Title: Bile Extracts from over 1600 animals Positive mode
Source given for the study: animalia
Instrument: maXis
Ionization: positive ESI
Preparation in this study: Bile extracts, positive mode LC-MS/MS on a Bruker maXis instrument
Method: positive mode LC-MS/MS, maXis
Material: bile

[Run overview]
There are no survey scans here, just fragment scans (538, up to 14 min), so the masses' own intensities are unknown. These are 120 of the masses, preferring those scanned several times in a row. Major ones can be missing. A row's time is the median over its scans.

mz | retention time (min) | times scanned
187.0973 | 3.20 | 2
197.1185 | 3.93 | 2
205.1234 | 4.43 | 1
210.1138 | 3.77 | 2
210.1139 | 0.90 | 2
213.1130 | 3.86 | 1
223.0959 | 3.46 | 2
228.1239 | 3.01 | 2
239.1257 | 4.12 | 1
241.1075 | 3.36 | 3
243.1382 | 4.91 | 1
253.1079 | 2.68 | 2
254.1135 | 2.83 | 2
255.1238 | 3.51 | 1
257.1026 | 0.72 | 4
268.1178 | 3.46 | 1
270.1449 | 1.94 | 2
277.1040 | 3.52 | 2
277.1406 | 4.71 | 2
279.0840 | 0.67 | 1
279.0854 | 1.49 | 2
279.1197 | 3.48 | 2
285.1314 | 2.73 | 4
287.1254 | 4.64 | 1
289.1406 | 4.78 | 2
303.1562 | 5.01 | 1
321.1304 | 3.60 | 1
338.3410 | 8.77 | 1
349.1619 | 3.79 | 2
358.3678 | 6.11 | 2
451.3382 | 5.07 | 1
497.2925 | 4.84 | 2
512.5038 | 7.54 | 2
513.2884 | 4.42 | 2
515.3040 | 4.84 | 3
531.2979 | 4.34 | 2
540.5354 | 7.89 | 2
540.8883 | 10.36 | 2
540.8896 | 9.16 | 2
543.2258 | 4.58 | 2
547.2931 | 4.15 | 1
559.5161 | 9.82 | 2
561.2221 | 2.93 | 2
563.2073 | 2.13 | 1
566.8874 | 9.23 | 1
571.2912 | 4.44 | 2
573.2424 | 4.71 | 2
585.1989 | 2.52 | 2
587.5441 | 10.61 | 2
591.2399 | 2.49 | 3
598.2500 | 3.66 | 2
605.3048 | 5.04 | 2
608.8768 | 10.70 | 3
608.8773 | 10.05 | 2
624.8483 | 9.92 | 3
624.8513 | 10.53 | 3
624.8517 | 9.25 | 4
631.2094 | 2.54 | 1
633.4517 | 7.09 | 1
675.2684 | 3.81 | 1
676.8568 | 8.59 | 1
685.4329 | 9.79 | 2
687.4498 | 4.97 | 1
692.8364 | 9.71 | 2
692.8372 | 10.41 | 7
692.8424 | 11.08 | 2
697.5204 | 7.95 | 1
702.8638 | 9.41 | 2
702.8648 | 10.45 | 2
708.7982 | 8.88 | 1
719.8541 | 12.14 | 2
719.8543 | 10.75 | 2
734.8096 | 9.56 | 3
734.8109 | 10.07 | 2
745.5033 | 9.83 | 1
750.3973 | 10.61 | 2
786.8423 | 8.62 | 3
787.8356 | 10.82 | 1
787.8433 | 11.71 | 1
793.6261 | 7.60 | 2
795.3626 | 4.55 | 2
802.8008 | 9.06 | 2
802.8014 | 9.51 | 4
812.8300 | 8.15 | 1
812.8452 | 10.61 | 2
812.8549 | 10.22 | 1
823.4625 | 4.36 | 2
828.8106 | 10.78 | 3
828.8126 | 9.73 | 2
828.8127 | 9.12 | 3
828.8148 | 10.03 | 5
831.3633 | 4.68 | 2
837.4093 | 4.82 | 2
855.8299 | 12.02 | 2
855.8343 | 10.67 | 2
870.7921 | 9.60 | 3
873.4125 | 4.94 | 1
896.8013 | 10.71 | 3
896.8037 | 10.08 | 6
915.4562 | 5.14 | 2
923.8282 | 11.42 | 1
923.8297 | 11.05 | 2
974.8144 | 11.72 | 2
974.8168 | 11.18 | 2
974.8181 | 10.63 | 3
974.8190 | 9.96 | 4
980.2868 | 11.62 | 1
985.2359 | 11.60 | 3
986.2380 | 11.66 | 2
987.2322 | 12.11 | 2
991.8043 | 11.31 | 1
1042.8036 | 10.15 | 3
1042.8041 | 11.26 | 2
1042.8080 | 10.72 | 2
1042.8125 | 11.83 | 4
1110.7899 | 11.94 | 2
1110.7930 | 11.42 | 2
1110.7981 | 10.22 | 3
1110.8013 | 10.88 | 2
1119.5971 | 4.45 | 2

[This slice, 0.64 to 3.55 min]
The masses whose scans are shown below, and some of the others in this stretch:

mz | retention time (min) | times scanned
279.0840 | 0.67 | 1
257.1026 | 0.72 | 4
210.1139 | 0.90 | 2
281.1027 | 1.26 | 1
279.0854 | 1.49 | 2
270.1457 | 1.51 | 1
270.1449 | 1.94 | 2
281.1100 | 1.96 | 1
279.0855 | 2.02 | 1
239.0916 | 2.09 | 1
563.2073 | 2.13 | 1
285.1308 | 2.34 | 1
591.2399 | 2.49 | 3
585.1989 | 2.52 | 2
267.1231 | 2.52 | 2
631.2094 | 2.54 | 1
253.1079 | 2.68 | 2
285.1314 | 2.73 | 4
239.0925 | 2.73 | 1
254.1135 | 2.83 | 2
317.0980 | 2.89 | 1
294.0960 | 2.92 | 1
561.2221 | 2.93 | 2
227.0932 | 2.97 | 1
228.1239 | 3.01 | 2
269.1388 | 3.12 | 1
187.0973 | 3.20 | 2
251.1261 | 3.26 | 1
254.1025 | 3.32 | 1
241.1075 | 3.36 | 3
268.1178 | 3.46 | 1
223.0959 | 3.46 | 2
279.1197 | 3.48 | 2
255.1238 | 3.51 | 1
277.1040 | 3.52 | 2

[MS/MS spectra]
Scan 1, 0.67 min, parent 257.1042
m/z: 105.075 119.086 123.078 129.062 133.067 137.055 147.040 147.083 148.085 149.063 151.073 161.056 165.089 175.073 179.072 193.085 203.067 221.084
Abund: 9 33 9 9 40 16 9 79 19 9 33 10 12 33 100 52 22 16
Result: Neutral losses: 2 H2O to 221.084. By mass alone: 119.086 C9H11+. No confident formula. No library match.

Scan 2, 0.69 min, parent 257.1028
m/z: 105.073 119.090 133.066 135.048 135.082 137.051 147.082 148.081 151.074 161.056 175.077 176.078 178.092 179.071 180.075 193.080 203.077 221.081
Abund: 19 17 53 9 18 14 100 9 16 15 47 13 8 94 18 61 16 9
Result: Ion formula C12H17O6+; adduct and structure open. A better scan would help confirm this. Much of the strong signal is not assigned to this ion.

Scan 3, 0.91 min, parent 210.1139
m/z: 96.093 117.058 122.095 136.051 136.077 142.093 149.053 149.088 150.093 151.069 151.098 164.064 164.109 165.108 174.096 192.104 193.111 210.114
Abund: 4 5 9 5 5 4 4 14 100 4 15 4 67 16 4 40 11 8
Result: Neutral losses: H2O to 192.104, CH2O2 to 164.109, C2H4O2 to 150.093. Formula candidates: C8H20NO3S+, score 0.13. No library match.

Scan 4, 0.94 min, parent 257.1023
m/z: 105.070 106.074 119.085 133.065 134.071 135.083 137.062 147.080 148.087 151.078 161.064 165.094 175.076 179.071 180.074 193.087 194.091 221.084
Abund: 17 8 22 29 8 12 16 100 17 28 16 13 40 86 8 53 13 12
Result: Likely formula C12H16O6 ([M+H]+, ion C12H17O6+).
Peak formulas, by exact mass: 193.087 C11H13O3+ (loss of CH2O2 + H2O) | 179.071 C10H11O3+ (loss of C2H6O3) | 175.076 C11H11O2+ | 147.080 C10H11O+ | 133.065 C9H9O+ | 119.085 C9H11+ | 105.070 C8H9+

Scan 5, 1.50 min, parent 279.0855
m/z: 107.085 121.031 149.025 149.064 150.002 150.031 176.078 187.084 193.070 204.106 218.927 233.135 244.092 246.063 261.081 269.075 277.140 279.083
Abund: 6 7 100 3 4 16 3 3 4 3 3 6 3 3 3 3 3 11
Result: Tentative composition C10H16KN4O3+. Another ion of the same compound would help confirm this. Much of the strong signal is not assigned to this ion.

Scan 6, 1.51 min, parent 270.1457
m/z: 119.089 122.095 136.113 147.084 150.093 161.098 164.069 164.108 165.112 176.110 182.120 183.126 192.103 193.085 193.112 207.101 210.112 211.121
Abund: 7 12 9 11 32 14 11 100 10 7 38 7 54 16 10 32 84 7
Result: Tentative composition C12H20N3O4+.
Peak formulas, by exact mass: 210.112 C11H16NO3+ (loss of CH4N2O) | 193.085 C11H13O3+ (loss of CH7N3O) | 192.103 C11H14NO2+ (loss of CH6N2O2) | 164.108 C10H14NO+ | 136.113 C9H14N+

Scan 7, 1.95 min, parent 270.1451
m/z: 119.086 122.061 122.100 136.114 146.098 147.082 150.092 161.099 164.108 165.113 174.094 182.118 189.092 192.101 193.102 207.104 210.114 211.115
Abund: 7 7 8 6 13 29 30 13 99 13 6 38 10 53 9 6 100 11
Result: Tentative composition C12H20N3O4+.
Peak formulas, by exact mass: 210.114 C11H16NO3+ (loss of CH4N2O) | 192.101 C11H14NO2+ (loss of CH6N2O2) | 182.118 C10H16NO2+ (loss of C2H4N2O2) | 150.092 C9H12NO+ | 119.086 C9H11+

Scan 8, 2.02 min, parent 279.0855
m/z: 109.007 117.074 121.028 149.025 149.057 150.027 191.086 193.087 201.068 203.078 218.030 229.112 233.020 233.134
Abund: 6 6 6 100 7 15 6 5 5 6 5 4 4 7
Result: Tentative composition C10H16KN4O3+. Another ion of the same compound would help confirm this.
Peak formulas, by exact mass: 149.025 C8H5O3+ | 121.028 C7H5O2+

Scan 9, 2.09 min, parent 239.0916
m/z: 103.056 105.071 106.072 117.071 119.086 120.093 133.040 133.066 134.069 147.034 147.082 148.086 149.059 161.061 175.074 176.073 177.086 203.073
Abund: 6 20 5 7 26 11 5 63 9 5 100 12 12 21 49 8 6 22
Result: Tentative composition C12H15O5+.
Peak formulas, by exact mass: 175.074 C11H11O2+ (loss of CH2O2 + H2O) | 161.061 C10H9O2+ (loss of C2H6O3) | 149.059 C9H9O2+ (loss of C3H6O3) | 133.066 C9H9O+ | 119.086 C9H11+ | 117.071 C9H9+ | 105.071 C8H9+

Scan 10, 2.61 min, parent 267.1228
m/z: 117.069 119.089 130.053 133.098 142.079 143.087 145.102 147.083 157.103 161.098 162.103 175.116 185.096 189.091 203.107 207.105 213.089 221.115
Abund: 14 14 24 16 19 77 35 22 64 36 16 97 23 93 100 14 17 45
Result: Tentative composition C14H19O5+. Another ion of the same compound would help confirm this. Much of the strong signal is not assigned to this ion.

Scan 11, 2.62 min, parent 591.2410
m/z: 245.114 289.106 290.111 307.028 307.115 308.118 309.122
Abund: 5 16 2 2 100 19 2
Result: Ion formula C28H40NaO12+; adduct and structure open.
Peak formulas, by exact mass: 245.114 C13H18NaO3+

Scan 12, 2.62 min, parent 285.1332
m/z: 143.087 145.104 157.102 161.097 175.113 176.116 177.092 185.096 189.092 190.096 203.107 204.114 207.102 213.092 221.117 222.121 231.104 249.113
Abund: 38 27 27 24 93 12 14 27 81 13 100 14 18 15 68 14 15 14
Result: Likely formula C14H20O6 ([M+H]+, ion C14H21O6+).
Peak formulas, by exact mass: 249.113 C14H17O4+ (loss of 2 H2O) | 221.117 C13H17O3+ (loss of CH2O2 + H2O) | 213.092 C14H13O2+ | 207.102 C12H15O3+ (loss of C2H6O3) | 203.107 C13H15O2+ | 189.092 C12H13O2+ | 185.096 C13H13O+ | 177.092 C11H13O2+ | 161.097 C11H13O+ | 157.102 C12H13+

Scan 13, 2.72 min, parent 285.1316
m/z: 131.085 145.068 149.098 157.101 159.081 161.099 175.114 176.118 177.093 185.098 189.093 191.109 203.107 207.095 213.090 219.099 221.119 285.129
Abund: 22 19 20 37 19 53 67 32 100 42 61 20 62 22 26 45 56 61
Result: By mass alone: 157.101 C12H13+. No confident formula. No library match.

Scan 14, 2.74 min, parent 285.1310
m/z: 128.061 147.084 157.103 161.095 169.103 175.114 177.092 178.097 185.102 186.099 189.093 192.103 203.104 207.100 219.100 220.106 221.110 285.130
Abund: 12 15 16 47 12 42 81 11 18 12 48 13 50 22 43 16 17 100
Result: No confident formula. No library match.

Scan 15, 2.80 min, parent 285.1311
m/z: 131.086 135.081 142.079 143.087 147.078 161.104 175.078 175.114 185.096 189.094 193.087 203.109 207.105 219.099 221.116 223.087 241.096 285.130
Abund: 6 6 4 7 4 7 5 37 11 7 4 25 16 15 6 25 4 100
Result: Neutral losses: CH2O2 + H2O to 221.116. By mass alone: 131.086 C10H11+. No confident formula. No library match.

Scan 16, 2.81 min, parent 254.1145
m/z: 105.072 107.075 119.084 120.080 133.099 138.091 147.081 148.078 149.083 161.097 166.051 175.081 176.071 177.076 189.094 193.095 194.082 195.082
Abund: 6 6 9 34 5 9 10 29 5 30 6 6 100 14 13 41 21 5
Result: Likely formula C16H15NO2 ([M+H]+, ion C16H16NO2+). A better scan would help confirm this.
Peak formulas, by exact mass: 195.082 C14H11O+ (loss of C2H5NO) | 176.071 C10H10NO2+ (loss of C6H6) | 161.097 C11H13O+ (loss of C5H3NO) | 147.081 C10H11O+ | 138.091 C8H12NO+ | 120.080 C8H10N+ | 119.084 C9H11+
Ranked candidates for C16H15NO2 [M+H]+: 0.06 CC(C(=O)O)c1ccc2c3ccccc3n(C)c2c1 (in silico) | 0.03 2-methyl-3-[4-(pyridin-3-ylmethyl)phenyl]prop-2-enoic acid, CC(=Cc1ccc(Cc2cccnc2)cc1)C(=O)O | 0.03 2-(7-amino-9H-fluoren-2-yl)propanoic acid, CC(C(=O)O)c1ccc2c(c1)Cc1cc(N)ccc1-2 | 0.88 none of these

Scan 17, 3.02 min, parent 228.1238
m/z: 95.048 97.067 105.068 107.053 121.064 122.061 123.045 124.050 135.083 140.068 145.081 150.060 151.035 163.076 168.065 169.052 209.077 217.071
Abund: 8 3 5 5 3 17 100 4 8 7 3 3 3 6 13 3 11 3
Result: Tentative composition C11H18NO4+.

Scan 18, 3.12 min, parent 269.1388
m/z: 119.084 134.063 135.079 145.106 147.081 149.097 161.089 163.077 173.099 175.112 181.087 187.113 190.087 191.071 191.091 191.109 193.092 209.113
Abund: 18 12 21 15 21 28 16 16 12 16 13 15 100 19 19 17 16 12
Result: Tentative composition C14H21O5+. The call may need more than this one scan. Much of the strong signal is not assigned to this ion.

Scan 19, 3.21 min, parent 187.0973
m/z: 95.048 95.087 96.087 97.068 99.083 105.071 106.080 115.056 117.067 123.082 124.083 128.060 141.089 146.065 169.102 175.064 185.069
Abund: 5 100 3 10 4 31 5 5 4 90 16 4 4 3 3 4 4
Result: Neutral losses: CH2O2 + H2O to 123.082. By mass alone: 123.082 C8H11O+. No confident formula. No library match.

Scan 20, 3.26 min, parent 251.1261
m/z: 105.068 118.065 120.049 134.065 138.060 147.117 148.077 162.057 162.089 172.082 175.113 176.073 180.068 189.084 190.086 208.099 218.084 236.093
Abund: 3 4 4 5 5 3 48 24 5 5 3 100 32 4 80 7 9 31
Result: Tentative composition C12H20NaO4+. Another ion of the same compound would help confirm this. Much of the strong signal is not assigned to this ion.

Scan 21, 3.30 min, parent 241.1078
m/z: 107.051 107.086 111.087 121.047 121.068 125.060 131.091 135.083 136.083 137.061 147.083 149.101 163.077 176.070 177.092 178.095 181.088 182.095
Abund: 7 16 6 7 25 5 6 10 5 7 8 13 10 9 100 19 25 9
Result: Neutral losses: C2H4O2 to 181.088, CH2O2 + H2O to 177.092. By mass alone: 107.086 C8H11+. No confident formula. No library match.

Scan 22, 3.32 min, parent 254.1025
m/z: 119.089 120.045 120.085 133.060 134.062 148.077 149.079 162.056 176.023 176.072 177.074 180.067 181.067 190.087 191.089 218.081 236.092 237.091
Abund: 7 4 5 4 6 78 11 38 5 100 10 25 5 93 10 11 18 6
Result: Likely formula C12H15NO5 ([M+H]+, ion C12H16NO5+).
Peak formulas, by exact mass: 236.092 C12H14NO4+ (loss of H2O) | 218.081 C12H12NO3+ (loss of 2 H2O) | 190.087 C11H12NO2+ (loss of CH2O2 + H2O) | 180.067 C9H10NO3+ (loss of C3H6O2) | 162.056 C9H8NO2+ (loss of C3H8O3) | 148.077 C9H10NO+ | 120.045 C7H6NO+
Ranked candidates for C12H15NO5 [M+H]+: 0.07 CC1(C)OC(=O)c2c1ccn(CC(O)CO)c2=O | 0.04 Cc1[nH]cc(CCC(=O)O)c1C(=O)CCC(=O)O | 0.89 none of these

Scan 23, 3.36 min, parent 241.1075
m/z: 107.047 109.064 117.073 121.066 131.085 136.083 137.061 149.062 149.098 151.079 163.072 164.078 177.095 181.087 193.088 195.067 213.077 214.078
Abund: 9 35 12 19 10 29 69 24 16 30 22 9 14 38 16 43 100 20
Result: Tentative composition C12H17O5+.
Peak formulas, by exact mass: 213.077 C10H13O5+ (loss of C2H4) | 181.087 C10H13O3+ (loss of C2H4O2) | 137.061 C8H9O2+ | 131.085 C10H11+ | 121.066 C8H9O+ | 109.064 C7H9O+

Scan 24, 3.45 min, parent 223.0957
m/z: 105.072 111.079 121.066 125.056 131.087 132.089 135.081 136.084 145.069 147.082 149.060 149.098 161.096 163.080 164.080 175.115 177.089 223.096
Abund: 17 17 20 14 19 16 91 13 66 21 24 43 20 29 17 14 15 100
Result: Ion formula C12H15O4+; adduct and structure open.

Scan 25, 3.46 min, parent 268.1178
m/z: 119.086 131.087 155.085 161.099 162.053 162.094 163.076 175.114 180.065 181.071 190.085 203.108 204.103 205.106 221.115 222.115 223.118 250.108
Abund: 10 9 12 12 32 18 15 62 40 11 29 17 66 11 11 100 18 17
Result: Likely formula C13H17NO5 ([M+H]+, ion C13H18NO5+).

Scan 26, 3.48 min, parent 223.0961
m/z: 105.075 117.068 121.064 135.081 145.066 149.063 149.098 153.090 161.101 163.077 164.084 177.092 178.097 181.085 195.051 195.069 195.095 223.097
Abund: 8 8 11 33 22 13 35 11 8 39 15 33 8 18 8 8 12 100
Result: Ion formula C12H15O4+; adduct and structure open.

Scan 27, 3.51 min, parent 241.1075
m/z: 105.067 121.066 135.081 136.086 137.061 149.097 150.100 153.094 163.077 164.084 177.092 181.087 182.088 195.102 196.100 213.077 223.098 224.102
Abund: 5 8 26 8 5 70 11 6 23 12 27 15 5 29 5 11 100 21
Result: Likely formula C12H16O5 ([M+H]+, ion C12H17O5+).
Peak formulas, by exact mass: 223.098 C12H15O4+ (loss of H2O) | 213.077 C10H13O5+ (loss of C2H4) | 195.102 C11H15O3+ (loss of CH2O2) | 181.087 C10H13O3+ (loss of C2H4O2) | 177.092 C11H13O2+ (loss of CH2O2 + H2O) | 149.097 C10H13O+ (loss of C2H4O4) | 135.081 C9H11O+

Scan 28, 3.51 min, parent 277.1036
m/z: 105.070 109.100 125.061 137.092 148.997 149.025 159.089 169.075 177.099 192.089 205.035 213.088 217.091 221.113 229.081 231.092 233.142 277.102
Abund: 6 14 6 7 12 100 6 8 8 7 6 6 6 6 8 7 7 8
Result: No confident formula. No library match.

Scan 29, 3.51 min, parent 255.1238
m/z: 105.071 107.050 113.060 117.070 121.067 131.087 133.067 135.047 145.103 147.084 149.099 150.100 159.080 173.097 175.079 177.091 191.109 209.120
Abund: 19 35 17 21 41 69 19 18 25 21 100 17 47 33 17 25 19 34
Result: Tentative composition C13H19O5+.

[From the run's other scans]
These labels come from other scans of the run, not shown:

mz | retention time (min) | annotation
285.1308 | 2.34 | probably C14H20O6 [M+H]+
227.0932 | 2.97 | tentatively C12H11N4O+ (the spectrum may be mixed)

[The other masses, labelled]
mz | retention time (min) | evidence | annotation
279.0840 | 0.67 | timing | probably [M+Na]+ of the molecule that gives 257.1026 (C12H16O6)
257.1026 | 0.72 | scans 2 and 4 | probably C12H16O6 [M+H]+
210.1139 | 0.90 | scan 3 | unknown
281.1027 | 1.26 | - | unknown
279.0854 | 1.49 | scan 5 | tentatively C10H16KN4O3+ (the spectrum may be mixed)
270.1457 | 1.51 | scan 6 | tentatively C12H20N3O4+
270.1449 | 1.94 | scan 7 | tentatively C12H20N3O4+
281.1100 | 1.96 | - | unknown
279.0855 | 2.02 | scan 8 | tentatively C10H16KN4O3+
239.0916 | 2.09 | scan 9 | tentatively C12H15O5+
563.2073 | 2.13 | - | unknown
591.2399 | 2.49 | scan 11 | C28H40NaO12+
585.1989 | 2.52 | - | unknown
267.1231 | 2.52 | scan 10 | tentatively C14H19O5+ (the spectrum may be mixed)
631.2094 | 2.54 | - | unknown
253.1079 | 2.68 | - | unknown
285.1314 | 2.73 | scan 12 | probably C14H20O6 [M+H]+
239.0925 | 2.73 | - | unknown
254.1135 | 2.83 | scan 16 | probably C16H15NO2 [M+H]+
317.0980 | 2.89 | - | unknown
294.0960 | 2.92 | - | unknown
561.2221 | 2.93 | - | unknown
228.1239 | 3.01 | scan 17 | tentatively C11H18NO4+
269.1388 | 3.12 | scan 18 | tentatively C14H21O5+ (the spectrum may be mixed)
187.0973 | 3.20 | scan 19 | unknown
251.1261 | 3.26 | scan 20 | tentatively C12H20NaO4+ (the spectrum may be mixed)
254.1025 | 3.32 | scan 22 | probably C12H15NO5 [M+H]+
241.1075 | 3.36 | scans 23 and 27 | probably C12H16O5 [M+H]+
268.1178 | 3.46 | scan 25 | probably C13H17NO5 [M+H]+
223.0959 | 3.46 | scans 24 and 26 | probably C12H15O4+
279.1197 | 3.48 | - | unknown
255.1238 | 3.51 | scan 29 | tentatively C13H19O5+
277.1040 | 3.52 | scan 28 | unknown

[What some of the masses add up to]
- At 0.72 min, 2 masses probably come from one molecule, C12H16O6: 257.1026 [M+H]+ and 279.0840 [M+Na]+.